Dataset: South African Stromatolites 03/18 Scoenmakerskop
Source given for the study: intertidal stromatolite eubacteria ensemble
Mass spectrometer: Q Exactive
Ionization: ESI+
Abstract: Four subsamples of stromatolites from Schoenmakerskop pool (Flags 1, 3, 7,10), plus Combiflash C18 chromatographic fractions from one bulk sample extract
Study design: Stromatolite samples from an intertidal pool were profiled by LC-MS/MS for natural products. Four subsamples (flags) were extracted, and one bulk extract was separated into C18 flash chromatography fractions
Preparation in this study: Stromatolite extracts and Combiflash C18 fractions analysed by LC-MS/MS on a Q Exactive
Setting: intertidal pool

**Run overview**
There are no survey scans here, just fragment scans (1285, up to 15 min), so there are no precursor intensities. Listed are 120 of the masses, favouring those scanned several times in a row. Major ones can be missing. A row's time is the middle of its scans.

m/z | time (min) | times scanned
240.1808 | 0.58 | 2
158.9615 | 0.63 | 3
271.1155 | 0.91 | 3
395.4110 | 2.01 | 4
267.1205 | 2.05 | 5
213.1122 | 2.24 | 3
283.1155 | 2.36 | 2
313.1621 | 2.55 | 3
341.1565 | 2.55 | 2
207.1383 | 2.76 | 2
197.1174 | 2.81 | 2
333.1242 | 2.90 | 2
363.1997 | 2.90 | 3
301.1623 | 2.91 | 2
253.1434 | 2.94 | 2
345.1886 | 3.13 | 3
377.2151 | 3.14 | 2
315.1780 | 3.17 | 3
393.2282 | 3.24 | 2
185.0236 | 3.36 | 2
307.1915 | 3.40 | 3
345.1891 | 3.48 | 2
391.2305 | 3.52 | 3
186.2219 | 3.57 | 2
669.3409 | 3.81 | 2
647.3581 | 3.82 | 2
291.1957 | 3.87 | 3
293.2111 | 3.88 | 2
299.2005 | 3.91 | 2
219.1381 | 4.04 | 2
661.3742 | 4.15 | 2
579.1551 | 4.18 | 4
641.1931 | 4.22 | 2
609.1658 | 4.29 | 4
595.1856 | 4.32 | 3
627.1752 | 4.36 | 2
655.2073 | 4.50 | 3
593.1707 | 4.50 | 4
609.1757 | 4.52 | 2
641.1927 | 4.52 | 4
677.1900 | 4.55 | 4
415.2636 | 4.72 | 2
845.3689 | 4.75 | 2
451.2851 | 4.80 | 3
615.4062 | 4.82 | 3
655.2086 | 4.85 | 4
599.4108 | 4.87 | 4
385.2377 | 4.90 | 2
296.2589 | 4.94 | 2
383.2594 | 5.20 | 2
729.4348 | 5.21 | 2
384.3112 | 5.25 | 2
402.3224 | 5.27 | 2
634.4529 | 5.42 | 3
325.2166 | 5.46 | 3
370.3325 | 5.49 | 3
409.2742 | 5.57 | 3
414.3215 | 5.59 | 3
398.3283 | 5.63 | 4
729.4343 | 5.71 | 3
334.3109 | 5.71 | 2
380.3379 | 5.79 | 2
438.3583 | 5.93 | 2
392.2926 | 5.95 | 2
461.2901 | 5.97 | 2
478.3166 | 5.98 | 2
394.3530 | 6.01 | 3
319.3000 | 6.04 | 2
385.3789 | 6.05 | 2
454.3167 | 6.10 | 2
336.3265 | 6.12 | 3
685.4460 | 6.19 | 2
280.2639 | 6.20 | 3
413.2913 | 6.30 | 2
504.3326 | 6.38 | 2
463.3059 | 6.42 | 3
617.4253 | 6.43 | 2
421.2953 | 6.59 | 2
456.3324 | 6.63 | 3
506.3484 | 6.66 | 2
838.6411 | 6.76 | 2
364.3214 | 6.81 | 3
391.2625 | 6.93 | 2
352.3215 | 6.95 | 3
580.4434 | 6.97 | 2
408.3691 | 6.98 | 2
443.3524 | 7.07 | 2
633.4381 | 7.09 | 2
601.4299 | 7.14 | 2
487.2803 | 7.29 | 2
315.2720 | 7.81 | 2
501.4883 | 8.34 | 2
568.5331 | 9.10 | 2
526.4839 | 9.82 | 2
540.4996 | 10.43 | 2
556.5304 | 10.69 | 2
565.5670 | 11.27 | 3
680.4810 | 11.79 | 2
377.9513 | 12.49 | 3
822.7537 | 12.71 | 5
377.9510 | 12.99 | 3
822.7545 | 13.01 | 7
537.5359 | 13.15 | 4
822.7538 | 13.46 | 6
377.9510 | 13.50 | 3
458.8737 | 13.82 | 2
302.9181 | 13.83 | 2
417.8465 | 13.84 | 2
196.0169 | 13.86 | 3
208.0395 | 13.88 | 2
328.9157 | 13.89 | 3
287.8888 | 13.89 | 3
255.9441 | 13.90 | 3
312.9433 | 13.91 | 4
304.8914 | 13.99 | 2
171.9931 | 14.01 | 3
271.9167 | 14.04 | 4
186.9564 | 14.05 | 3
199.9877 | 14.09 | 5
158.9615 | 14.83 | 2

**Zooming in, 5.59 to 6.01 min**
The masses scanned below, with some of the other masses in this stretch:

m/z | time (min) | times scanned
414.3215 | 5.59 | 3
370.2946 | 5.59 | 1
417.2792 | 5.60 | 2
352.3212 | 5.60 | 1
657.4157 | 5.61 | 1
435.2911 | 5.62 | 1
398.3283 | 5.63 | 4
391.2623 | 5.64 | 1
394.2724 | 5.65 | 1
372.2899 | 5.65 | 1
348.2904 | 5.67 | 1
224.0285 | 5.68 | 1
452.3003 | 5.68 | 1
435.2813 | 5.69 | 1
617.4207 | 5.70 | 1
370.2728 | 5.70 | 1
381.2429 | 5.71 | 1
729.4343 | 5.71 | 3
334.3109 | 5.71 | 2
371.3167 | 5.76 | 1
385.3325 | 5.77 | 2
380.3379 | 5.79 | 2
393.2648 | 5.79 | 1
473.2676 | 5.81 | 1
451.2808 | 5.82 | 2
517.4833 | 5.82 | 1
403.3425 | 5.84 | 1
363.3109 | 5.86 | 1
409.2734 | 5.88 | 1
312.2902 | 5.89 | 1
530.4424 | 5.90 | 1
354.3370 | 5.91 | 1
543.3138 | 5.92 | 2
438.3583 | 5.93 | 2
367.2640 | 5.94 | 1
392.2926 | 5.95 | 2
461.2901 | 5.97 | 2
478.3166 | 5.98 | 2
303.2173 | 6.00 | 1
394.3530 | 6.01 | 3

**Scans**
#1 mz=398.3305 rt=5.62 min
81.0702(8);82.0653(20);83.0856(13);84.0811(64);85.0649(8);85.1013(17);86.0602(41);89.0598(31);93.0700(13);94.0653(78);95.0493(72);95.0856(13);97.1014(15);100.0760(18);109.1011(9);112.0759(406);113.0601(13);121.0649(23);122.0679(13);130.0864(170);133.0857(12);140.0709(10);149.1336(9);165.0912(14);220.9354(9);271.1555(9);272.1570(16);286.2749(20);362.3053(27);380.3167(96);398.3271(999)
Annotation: Fragments with one fitting formula: 130.0864 C6H12NO2+, 112.0759 C6H10NO+, 95.0493 C6H7O+, 94.0653 C6H8N+, 84.0811 C5H10N+. Often a marker: 84.0811 (lysine or pipecolate immonium); isomers are possible.

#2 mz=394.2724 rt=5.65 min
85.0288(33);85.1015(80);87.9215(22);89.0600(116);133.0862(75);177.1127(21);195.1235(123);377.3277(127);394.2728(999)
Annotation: Composition C24H37NNaO2+; not identified further. Another ion of the same compound would help confirm this. Confidence 0.98.

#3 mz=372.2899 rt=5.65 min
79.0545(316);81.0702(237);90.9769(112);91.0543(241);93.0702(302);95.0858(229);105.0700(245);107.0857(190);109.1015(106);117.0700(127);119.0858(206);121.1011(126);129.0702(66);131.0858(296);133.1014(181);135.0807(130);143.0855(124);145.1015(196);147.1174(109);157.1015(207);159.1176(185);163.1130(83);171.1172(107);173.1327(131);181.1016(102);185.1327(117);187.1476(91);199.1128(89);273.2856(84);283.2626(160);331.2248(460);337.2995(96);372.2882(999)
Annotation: Fragments: 131.0858 C10H11+, 105.0700 C8H9+, 93.0702 C7H9+, 79.0545 C6H7+. Composition C24H38NO2+; not identified further. Confidence 1.00.

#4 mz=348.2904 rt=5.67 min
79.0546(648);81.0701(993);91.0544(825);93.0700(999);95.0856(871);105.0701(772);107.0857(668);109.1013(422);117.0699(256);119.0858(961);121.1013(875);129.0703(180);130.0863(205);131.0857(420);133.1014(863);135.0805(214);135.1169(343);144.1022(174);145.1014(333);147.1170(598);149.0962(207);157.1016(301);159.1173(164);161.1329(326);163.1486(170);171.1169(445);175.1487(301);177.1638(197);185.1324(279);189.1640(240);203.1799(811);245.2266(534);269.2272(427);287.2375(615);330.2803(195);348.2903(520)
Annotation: Fragment formulas: 119.0858 C9H11+, 93.0700 C7H9+, 81.0701 C6H9+. NAE 20:4, C22H37NO2, [M+H]+ (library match). Compound class: N-acylethanolamine.

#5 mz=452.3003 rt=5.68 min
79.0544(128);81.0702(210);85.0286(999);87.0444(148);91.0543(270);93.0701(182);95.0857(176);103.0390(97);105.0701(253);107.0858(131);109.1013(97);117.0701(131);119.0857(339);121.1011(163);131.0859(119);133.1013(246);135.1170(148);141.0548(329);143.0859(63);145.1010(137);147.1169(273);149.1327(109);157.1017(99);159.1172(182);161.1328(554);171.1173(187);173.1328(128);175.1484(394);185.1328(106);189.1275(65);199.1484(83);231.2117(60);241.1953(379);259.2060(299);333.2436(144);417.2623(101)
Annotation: Ion C25H42NO6+, likely [M+NH4]+ of C25H38O6; structure open. Confidence 0.99. Likely class: Glycerolipids.

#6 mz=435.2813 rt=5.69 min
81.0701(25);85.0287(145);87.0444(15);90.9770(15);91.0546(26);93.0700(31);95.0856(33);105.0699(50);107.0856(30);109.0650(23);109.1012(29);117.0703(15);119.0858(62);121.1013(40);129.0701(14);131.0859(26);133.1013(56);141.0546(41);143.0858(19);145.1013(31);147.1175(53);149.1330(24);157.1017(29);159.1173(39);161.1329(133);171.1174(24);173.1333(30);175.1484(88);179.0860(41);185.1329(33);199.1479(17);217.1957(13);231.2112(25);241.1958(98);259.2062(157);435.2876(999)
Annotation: Candidate ion formulas, none certain: C19H39N4O7+, score 0.30. Fragments with one fitting formula: 161.1329 C12H17+, 147.1175 C11H15+, 133.1013 C10H13+, 119.0858 C9H11+, 85.0287 C4H5O2+.

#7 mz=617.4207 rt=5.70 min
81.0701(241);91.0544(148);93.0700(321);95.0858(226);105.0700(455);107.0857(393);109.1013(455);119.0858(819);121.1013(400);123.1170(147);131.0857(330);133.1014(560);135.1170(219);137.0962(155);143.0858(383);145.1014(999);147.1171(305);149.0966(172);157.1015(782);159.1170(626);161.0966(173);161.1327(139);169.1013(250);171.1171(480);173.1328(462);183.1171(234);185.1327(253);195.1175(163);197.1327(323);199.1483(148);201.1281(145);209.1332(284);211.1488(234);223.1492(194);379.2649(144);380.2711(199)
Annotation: Peaks explained: 157.1015 C12H13+, 145.1014 C11H13+, 119.0858 C9H11+. Ion C40H57O5+, likely [M+H]+ of C40H56O5; structure open. Confidence 0.84. Likely class: Prenol lipids.

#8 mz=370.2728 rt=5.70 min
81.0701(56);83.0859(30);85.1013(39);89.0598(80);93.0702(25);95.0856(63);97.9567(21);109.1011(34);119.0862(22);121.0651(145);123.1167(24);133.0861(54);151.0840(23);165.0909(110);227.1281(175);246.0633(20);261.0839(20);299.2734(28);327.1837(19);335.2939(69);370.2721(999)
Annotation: Elutes with scan 4, and together they fit one molecule, C22H37NO2, as [M+H]+ there and [M+Na]+ here. A weak lead: NAE 20:4, C22H37NO2, [M+Na]+. Another ion of the same compound would help confirm this. Confidence 0.59.

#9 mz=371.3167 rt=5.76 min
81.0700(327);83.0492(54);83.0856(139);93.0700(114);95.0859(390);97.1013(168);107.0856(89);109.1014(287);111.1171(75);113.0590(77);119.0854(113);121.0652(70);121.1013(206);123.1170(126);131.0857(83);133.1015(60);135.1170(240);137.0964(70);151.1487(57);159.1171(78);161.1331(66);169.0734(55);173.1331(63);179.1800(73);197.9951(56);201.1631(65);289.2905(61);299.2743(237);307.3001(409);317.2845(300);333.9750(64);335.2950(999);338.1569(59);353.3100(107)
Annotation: Level 3: related to the [M+H]+ ion of PGE1 alcohol, CCCCCC(O)C=CC1C(O)CC(=O)C1CCCCCCCO, with +C2H6 (+30.0470 Da). (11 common, 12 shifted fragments) Formula C22H42O4, [M+H]+. Treat the relationship as a lead only.

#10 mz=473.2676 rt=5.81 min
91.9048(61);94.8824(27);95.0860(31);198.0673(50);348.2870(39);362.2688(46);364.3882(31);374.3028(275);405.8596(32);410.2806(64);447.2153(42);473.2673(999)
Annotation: Ion formula probably C29H38NaO4+. Another ion of the same compound would help confirm this.

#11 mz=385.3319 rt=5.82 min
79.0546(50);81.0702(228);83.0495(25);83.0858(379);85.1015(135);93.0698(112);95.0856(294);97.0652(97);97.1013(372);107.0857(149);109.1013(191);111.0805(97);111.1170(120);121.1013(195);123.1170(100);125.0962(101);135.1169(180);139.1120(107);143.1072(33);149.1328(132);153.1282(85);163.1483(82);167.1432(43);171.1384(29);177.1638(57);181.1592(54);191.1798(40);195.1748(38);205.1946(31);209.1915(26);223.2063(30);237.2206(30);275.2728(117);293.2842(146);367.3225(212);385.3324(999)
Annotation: Assigned ions: 97.1013 C7H13+, 95.0856 C7H11+, 83.0858 C6H11+. Composition C23H45O4+; not identified further. Confidence 1.00.

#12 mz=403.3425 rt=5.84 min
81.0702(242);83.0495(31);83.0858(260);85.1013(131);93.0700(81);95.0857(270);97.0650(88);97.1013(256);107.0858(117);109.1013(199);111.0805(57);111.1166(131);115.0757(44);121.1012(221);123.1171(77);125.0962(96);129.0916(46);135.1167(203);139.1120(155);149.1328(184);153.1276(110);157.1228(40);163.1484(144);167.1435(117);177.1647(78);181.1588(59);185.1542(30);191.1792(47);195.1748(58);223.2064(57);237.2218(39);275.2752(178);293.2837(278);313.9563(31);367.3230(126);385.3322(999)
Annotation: Assigned product ions: 385.3322 C23H45O4+, 293.2837 C20H37O+, 95.0857 C7H11+. Probably MG 20:0;O, C23H46O5, as [M+H]+. Confidence 0.73.

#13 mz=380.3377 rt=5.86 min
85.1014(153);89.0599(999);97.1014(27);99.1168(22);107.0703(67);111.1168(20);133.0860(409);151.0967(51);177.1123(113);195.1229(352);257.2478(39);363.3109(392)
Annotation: [M+NH4]+ of C20H42O5; probably 3,6,9,12-Tetraoxatetracosan-1-ol, CCCCCCCCCCCCOCCOCCOCCOCCO or a near isomer. Confidence 0.74.

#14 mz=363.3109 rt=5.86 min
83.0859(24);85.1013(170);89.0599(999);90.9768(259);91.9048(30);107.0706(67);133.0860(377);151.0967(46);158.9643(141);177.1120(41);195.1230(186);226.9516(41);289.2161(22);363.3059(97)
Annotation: Comes out with scan 13, and the two masses fit one molecule, C20H42O5, as [M+NH4]+ there and [M+H]+ here. So this ion is probably C20H43O5+.

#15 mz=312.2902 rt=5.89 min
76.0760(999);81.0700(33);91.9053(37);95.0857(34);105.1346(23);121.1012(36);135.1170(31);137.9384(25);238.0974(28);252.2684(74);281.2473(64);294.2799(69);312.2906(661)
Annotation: A weak lead: FA 16:1 amide of isopropanolamine, C19H37NO2, [M+H]+. Confidence 0.74.

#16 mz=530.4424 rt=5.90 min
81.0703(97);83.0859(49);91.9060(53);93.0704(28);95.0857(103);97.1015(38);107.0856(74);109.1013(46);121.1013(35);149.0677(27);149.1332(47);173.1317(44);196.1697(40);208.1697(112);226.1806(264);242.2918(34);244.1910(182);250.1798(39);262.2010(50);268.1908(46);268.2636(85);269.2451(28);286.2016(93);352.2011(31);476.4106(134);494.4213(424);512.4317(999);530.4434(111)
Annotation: Fragments: 512.4317 C30H58NO5+, 494.4213 C30H56NO4+, 244.1910 C13H26NO3+, 226.1806 C13H24NO2+. Ion C30H60NO6+, likely [M+H]+ of C30H59NO6; structure open. Confidence 0.98.

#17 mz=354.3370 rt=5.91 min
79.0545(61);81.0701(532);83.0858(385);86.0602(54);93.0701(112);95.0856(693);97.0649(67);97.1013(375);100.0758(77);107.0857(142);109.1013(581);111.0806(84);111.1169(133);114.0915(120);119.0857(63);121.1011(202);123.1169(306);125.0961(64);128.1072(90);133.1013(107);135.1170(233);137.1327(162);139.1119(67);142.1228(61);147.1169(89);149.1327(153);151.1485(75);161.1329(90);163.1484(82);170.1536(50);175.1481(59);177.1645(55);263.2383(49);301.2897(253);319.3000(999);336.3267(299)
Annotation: Composition C22H44NO2+; not identified further. Confidence 0.96.

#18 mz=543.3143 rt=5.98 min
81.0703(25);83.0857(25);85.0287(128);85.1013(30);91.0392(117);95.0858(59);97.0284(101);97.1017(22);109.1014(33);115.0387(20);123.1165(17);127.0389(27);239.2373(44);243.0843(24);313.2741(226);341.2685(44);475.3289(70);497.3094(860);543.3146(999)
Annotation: Candidate ion formulas, none certain: C32H47O5S+, score 0.33; C26H48NaO10+, score 0.15. Losses from the precursor: CH2O2 to 497.3094. Fragments with one fitting formula: 97.0284 C5H5O2+, 95.0858 C7H11+, 91.0392 C3H7O3+, 85.0287 C4H5O2+.

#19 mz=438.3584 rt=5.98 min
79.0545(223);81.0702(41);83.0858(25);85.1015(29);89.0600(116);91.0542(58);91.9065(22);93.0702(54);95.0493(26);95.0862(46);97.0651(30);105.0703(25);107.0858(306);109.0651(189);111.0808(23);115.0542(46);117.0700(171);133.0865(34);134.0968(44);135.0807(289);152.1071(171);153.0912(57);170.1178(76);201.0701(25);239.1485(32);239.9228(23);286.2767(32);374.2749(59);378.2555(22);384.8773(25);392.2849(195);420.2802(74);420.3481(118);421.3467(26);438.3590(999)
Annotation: Assigned ions: 135.0807 C9H11O+, 109.0651 C7H9O+, 107.0858 C8H11+, 79.0545 C6H7+. Composition C26H48NO4+; not identified further. Confidence 0.96.

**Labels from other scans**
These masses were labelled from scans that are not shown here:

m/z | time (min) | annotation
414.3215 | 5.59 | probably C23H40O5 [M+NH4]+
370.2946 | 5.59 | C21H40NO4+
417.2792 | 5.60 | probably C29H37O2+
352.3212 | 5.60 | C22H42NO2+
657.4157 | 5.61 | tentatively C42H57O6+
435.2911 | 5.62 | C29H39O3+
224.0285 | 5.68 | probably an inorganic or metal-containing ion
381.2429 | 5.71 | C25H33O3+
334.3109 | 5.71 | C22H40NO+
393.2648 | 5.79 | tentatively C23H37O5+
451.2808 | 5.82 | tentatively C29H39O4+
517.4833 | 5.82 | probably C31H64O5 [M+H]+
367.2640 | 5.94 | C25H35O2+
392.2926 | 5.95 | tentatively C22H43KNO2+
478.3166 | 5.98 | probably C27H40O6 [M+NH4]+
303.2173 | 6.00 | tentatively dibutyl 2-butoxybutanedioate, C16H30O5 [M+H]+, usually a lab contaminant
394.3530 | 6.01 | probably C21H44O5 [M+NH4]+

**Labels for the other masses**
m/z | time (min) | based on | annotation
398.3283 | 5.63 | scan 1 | not assigned
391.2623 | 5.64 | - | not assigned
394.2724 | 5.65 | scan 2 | probably C24H37NNaO2+
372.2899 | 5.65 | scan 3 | C24H38NO2+
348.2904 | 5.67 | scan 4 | putatively NAE 20:4, C22H37NO2 [M+H]+
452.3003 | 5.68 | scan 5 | probably C25H38O6 [M+NH4]+
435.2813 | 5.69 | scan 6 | not assigned
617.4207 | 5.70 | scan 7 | probably C40H56O5 [M+H]+
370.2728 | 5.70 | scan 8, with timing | probably [M+Na]+ of the molecule that gives 348.2904 (putatively NAE 20:4)
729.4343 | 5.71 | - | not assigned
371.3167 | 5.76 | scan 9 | probably C22H42O4 [M+H]+
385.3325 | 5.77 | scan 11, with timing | probably [M+H-H2O]+ of the molecule that gives 403.3425 (likely MG 20:0;O)
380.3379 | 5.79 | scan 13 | likely 3,6,9,12-Tetraoxatetracosan-1-ol or an isomer, C20H42O5 [M+NH4]+, usually a lab contaminant
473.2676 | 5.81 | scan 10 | tentatively C29H38NaO4+
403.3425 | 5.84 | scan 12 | likely MG 20:0;O, C23H46O5 [M+H]+
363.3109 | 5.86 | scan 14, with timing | probably [M+H]+ of the molecule that gives 380.3379 (likely 3,6,9,12-Tetraoxatetracosan-1-ol or an isomer), usually a lab contaminant
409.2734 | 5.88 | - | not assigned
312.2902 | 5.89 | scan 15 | tentatively FA 16:1 amide of isopropanolamine, C19H37NO2 [M+H]+
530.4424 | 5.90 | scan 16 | probably C30H59NO6 [M+H]+
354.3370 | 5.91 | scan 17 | C22H44NO2+
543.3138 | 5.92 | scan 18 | not assigned
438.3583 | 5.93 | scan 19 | C26H48NO4+
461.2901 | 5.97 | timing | probably [M+H]+ of the molecule that gives 478.3166 (C27H40O6)

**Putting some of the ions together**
- At 5.67 min, 2 masses probably come from one molecule, putatively NAE 20:4 (C22H37NO2): 348.2904 [M+H]+ and 370.2728 [M+Na]+.
- At 5.79 min, 2 masses probably come from one molecule, likely 3,6,9,12-Tetraoxatetracosan-1-ol or an isomer (C20H42O5), usually a lab contaminant: 380.3379 [M+NH4]+ and 363.3109 [M+H]+.
- At 5.84 min, 2 masses probably come from one molecule, likely MG 20:0;O (C23H46O5): 403.3425 [M+H]+ and 385.3325 [M+H-H2O]+.
- At 5.98 min, 2 masses probably come from one molecule, C27H40O6: 478.3166 [M+NH4]+ and 461.2901 [M+H]+.